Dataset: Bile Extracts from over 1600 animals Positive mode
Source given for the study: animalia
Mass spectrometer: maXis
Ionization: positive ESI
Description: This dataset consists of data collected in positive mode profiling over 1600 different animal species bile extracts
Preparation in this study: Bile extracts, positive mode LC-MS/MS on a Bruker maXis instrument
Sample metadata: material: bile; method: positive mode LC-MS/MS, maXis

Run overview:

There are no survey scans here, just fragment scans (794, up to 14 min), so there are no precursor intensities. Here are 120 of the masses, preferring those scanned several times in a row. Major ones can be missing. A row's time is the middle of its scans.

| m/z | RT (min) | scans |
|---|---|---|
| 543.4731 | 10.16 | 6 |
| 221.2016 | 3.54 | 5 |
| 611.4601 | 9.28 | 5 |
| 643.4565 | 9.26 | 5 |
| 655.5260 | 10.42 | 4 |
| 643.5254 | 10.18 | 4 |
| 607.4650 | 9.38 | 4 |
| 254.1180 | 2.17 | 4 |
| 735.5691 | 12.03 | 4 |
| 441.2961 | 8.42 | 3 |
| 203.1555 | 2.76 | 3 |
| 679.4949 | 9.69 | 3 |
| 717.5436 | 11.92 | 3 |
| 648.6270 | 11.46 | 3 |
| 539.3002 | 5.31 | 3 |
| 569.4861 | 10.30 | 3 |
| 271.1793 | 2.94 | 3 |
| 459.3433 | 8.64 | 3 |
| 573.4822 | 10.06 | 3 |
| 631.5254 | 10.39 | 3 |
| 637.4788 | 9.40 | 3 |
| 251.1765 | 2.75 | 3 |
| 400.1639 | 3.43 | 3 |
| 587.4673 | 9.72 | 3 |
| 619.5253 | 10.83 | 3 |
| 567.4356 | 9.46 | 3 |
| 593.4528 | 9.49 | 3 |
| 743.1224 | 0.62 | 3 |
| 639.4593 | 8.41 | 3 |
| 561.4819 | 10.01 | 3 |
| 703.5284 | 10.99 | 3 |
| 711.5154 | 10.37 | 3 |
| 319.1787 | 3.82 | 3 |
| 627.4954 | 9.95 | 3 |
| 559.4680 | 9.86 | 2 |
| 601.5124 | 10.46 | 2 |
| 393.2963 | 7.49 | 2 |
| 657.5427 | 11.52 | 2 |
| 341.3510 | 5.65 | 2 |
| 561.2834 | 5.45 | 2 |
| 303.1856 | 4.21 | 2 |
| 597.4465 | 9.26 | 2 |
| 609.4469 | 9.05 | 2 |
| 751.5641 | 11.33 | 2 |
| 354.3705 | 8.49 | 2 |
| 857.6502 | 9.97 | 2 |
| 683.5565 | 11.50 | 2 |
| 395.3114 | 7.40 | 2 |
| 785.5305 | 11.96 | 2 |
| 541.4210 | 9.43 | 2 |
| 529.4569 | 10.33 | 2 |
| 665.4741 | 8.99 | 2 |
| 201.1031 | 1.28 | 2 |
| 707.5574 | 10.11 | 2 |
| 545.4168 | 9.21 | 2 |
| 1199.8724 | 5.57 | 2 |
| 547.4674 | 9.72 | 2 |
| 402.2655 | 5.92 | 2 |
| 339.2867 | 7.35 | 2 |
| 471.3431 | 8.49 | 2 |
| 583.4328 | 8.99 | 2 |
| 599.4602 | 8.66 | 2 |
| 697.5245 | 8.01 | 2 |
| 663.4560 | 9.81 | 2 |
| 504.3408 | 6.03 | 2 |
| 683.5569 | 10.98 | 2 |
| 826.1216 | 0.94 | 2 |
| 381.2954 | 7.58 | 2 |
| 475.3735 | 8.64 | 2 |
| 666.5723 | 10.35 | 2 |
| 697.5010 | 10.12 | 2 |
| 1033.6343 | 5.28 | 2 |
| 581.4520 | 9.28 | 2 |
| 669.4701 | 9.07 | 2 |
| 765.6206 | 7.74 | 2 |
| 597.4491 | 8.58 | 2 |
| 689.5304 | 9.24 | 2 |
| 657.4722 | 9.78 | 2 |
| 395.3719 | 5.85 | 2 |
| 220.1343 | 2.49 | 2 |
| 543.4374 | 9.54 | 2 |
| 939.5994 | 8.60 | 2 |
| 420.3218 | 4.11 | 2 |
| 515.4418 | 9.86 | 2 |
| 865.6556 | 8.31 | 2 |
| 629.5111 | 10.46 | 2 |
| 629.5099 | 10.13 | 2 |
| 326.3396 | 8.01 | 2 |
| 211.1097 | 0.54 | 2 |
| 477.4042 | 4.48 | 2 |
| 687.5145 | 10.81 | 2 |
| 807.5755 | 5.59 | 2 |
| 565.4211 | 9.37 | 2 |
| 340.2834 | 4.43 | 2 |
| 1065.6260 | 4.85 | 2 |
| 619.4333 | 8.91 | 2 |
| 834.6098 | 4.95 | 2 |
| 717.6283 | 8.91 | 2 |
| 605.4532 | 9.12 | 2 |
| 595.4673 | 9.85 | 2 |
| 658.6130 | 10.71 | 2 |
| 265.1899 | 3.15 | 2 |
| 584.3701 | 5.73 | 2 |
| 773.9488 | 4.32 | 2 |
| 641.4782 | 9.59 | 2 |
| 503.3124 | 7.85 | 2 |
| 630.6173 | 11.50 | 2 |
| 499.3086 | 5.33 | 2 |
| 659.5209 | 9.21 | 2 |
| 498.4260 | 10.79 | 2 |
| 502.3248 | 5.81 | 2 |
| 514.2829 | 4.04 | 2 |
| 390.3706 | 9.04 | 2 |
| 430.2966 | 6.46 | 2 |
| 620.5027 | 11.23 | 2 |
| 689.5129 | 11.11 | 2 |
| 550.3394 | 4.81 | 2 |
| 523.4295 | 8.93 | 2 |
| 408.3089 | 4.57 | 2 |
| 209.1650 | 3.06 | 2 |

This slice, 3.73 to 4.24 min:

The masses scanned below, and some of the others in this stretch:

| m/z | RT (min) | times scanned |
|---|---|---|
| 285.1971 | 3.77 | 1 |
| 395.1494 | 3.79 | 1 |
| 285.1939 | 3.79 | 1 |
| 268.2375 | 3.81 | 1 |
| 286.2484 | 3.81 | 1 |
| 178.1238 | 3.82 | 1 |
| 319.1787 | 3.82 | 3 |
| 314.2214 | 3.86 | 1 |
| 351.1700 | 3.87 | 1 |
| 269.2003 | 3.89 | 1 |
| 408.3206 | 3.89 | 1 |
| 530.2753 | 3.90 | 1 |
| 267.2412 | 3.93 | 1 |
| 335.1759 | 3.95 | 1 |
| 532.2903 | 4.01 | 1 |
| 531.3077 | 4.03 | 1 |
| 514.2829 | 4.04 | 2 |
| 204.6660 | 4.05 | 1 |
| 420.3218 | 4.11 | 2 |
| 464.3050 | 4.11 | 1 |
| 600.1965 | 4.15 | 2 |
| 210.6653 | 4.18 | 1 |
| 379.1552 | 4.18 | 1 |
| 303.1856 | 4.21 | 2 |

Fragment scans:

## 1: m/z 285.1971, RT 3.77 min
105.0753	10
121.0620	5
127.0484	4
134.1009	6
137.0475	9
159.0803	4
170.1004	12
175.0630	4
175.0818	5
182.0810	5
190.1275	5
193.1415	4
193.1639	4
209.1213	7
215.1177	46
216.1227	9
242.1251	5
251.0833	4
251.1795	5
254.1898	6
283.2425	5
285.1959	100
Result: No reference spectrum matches. Formula candidates: C18H25N2O+ 0.09.

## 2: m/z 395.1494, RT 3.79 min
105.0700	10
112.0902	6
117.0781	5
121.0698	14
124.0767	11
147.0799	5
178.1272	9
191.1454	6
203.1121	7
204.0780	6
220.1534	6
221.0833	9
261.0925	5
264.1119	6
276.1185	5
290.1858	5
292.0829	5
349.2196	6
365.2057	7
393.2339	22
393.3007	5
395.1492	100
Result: Ion formula probably C21H24NaO6+. Another ion of the same compound would help confirm this.

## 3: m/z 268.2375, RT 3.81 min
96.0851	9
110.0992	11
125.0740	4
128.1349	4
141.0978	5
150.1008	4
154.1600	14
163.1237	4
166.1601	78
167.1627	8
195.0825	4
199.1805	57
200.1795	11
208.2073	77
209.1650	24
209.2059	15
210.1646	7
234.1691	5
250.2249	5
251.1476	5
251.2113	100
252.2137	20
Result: Ion formula probably C15H30N3O+.
Peaks:
154.1600 C10H20N+
166.1601 C11H20N+
199.1805 C11H23N2O+ (loss of C4H7N)
208.2073 C14H26N+ (loss of CH4N2O)
209.1650 C12H21N2O+ (loss of C3H9N)
251.2113 C15H27N2O+ (loss of NH3)

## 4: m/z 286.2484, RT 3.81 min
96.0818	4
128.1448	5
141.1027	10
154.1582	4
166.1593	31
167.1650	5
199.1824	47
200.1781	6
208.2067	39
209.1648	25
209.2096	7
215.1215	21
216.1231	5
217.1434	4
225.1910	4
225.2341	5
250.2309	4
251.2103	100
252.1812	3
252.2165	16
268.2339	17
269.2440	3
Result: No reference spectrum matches. Formula candidates: C15H32N3O2+ 0.82. If right, neutral C15H31N3O2, [M+H]+. Assuming C15H32N3O2+: assigned product ions: 251.2103 C15H27N2O+, 250.2309 C15H28N3+, 225.2341 C14H29N2+, 209.1648 C12H21N2O+, 208.2067 C14H26N+, 199.1824 C11H23N2O+, 166.1593 C11H20N+, 141.1027 C7H13N2O+, 128.1448 C8H18N+, 96.0818 C6H10N+. Losses from the precursor: H2O + NH3 to 251.2103.

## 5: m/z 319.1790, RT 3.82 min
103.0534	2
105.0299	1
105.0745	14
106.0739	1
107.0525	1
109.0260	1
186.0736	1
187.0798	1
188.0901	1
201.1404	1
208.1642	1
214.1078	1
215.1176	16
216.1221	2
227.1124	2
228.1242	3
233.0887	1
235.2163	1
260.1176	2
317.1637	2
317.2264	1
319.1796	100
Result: Ion formula probably C21H23N2O+.

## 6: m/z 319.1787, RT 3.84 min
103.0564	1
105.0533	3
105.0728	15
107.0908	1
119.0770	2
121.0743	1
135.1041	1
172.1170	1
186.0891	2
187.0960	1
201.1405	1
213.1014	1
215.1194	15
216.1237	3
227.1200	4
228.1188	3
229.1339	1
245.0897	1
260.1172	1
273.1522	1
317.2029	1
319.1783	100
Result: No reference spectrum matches. No formula scored well. Losses from the precursor: C3H9NO2 to 228.1188. By mass alone: 105.0533 C4H9O3+.

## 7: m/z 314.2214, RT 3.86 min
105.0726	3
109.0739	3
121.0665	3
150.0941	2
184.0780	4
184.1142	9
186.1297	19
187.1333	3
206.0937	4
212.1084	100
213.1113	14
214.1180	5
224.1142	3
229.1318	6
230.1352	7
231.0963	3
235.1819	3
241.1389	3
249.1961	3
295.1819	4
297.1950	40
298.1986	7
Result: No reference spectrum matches. Formula candidates: C19H28N3O+ 0.91. If right, neutral C19H27N3O, [M+H]+. Assuming C19H28N3O+: peaks explained: 297.1950 C19H25N2O+, 229.1318 C14H17N2O+, 212.1084 C14H14NO+, 186.1297 C13H16N+, 184.1142 C13H14N+. Losses from the precursor: NH3 to 297.1950.

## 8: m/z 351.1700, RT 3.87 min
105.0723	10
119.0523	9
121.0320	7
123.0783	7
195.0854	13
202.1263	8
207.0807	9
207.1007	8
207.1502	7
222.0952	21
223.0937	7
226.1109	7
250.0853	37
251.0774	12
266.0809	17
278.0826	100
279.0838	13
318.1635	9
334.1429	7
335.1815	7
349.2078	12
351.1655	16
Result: Ion formula probably C19H24N2NaO3+. Another ion of the same compound would help confirm this. Much of the strong signal is not assigned to this ion.

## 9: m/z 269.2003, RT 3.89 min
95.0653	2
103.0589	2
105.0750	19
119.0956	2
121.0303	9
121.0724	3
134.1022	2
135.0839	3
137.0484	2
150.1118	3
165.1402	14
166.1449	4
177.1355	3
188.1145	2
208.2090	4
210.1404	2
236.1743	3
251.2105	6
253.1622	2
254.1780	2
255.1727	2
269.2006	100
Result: Ion formula probably C16H26N2Na+. Another ion of the same compound would help confirm this.

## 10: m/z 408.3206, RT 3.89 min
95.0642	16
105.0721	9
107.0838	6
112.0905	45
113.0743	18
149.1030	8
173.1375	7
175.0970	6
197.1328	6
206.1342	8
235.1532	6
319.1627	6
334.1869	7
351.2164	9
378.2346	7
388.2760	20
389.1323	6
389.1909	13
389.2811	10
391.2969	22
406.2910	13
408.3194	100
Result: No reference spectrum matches. No formula scored well. Losses from the precursor: NH3 to 391.2969.

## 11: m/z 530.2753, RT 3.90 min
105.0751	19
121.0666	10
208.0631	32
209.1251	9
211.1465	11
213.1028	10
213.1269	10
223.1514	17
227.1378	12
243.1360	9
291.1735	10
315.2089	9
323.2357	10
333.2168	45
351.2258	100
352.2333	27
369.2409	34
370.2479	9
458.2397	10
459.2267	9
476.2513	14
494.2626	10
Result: Ion C26H44NO8S+, likely [M+H]+ of C26H43NO8S; structure open. Class: Steroids and steroid derivatives.
Peaks:
105.0751 C5H13S+
121.0666 C8H9O+
211.1465 C16H19+
213.1269 C15H17O+
223.1514 C14H23S+
243.1360 C16H19O2+
291.1735 C21H23O+
315.2089 C24H27+
323.2357 C23H31O+
369.2409 C24H33O3+
370.2479 C16H36NO8+
458.2397 C26H36NO4S+
476.2513 C26H38NO5S+ (loss of 3 H2O)
494.2626 C26H40NO6S+ (loss of 2 H2O)

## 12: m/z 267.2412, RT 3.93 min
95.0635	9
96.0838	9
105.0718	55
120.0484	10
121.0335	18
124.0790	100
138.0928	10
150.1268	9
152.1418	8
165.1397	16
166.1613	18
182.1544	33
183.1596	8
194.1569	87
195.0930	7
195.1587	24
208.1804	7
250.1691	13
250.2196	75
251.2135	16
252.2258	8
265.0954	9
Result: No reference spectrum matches. No formula scored well. By mass alone: 165.1397 C10H17N2+.

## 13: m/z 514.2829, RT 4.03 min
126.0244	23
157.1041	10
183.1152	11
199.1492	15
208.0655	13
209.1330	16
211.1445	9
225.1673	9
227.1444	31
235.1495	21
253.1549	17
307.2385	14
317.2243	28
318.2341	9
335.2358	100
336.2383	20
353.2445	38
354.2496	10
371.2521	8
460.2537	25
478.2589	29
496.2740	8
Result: Tentatively 7-oxo-taurodeoxycholate, CC(CCC(=O)NCCS(=O)(=O)O)C1CCC2C3C(=O)CC4CC(O)CCC4(C)C3CC(O)C12C (C26H43NO7S, [M+H]+). Class: Steroids and steroid derivatives.
Peaks:
157.1041 C9H17S+
183.1152 C14H15+
199.1492 C15H19+
208.0655 C7H14NO4S+
209.1330 C16H17+
225.1673 C14H25S+
317.2243 C24H29+
335.2358 C24H31O+
353.2445 C24H33O2+
460.2537 C26H38NO4S+ (loss of 3 H2O)
478.2589 C26H40NO5S+ (loss of 2 H2O)
496.2740 C26H42NO6S+ (loss of H2O)
Chance of each structure for C26H43NO7S [M+H]+:
7-oxo-taurodeoxycholate, CC(CCC(=O)NCCS(=O)(=O)O)C1CCC2C3C(=O)CC4CC(O)CCC4(C)C3CC(O)C12C: 70%
other: 30%

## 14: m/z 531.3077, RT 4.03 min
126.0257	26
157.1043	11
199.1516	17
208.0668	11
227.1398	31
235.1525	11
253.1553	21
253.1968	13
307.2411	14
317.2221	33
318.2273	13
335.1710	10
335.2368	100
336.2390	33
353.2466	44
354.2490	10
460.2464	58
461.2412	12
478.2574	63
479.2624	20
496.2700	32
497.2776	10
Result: Appears at about the same time as scan 13, and together they fit one molecule, C26H43NO7S, as [M+H]+ there and [M+NH4]+ here. So this ion is probably C26H47N2O7S+.
Peaks:
157.1043 C9H17S+
199.1516 C12H23S+
227.1398 C11H19N2O3+
253.1553 C13H21N2O3+
317.2221 C19H29N2O2+
496.2700 C26H42NO6S+ (loss of H2O + NH3)
Chance of each structure for C26H43NO7S [M+NH4]+:
7-oxo-taurodeoxycholate, CC(CCC(=O)NCCS(=O)(=O)O)C1CCC2C3C(=O)CC4CC(O)CCC4(C)C3CC(O)C12C: 48%
other: 52%

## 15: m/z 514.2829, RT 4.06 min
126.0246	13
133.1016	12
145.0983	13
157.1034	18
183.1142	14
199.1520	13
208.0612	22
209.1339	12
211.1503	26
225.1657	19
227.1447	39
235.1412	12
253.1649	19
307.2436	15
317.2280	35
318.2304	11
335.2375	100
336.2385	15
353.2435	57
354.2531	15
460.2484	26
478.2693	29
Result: Tentatively 7-oxo-taurodeoxycholate, CC(CCC(=O)NCCS(=O)(=O)O)C1CCC2C3C(=O)CC4CC(O)CCC4(C)C3CC(O)C12C (C26H43NO7S, [M+H]+). Class: Steroids and steroid derivatives.
Peaks:
133.1016 C10H13+
157.1034 C9H17S+
199.1520 C12H23S+
208.0612 C10H10NO4+
209.1339 C16H17+
354.2531 C16H36NO7+
Chance of each structure for C26H43NO7S [M+H]+:
7-oxo-taurodeoxycholate, CC(CCC(=O)NCCS(=O)(=O)O)C1CCC2C3C(=O)CC4CC(O)CCC4(C)C3CC(O)C12C: 50%
other: 50%

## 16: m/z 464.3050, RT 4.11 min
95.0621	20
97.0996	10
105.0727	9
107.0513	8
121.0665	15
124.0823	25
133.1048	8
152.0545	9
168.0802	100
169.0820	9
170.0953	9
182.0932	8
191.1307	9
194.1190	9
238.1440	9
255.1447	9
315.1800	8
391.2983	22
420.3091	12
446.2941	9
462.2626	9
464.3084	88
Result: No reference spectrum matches. Formula candidates: C24H42N5O2S+ 0.16. By mass alone: 97.0996 C7H13+, 95.0621 C5H7N2+.

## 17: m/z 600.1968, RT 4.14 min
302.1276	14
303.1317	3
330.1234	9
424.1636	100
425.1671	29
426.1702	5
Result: Ion C32H30N3O9+, likely [M+H]+ of C32H29N3O9; structure open.

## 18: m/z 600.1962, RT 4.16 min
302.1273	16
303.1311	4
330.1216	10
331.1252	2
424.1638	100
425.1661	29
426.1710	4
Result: Ion C32H30N3O9+, likely [M+H]+ of C32H29N3O9; structure open.
Chance of each structure for C32H29N3O9 [M+H]+:
O=C(O)C1OC(Oc2c(Cc3ccc(O)cc3)nc3c(Cc4ccccc4)nc(-c4ccc(O)cc4)cn23)C(O)C(O)C1O: 39%
other: 61%

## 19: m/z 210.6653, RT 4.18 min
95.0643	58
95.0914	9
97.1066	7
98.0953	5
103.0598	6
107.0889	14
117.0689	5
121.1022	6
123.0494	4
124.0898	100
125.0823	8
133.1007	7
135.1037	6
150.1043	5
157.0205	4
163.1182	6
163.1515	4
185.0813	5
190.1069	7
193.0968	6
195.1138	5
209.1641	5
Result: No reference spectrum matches. No formula scored well.

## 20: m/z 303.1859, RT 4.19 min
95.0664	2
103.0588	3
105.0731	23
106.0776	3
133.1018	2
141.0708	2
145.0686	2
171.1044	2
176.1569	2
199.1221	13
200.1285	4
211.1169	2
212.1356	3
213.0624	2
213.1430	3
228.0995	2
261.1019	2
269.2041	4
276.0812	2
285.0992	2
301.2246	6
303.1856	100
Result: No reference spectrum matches. Formula candidates: C18H27N2S+ 0.34. By mass alone: 141.0708 C11H9+, 133.1018 C10H13+.

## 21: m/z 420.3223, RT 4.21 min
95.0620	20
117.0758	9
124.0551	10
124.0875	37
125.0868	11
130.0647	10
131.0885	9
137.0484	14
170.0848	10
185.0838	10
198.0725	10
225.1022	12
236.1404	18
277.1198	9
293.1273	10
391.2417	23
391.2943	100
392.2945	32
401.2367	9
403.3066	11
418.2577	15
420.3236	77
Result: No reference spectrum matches. Formula candidates: C24H42N3O3+ 0.11. Losses from the precursor: C2H4 to 392.2945. By mass alone: 95.0620 C5H7N2+.

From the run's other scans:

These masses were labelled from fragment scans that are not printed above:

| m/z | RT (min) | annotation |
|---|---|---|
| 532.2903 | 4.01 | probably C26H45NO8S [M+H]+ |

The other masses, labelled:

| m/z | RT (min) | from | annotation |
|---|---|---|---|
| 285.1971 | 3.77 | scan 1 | not assigned |
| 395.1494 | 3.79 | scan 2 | tentatively C21H24NaO6+ |
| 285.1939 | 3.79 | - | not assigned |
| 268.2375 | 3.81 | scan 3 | tentatively C15H30N3O+ |
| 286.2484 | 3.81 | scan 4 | not assigned |
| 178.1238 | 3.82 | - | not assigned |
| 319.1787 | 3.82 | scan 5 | tentatively C21H23N2O+ |
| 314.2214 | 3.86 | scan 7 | not assigned |
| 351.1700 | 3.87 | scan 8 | tentatively C19H24N2NaO3+ (the spectrum may be mixed) |
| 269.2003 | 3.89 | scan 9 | tentatively C16H26N2Na+ |
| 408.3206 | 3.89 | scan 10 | not assigned |
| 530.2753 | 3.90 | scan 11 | probably C26H43NO8S [M+H]+ |
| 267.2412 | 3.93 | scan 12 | not assigned |
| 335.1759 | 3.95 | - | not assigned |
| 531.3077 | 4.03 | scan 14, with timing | probably [M+NH4]+ of the molecule that gives 514.2829 (tentatively 7-oxo-taurodeoxycholate) |
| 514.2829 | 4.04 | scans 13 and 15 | tentatively 7-oxo-taurodeoxycholate, C26H43NO7S [M+H]+ |
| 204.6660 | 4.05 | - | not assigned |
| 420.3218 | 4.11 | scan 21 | not assigned |
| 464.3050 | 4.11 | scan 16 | not assigned |
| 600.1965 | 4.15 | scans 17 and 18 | probably C32H29N3O9 [M+H]+ |
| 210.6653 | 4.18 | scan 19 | not assigned |
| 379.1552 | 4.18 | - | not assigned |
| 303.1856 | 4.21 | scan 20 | not assigned |

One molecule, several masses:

- At 4.04 min, 2 masses probably come from one molecule, tentatively 7-oxo-taurodeoxycholate (C26H43NO7S): 514.2829 [M+H]+ and 531.3077 [M+NH4]+.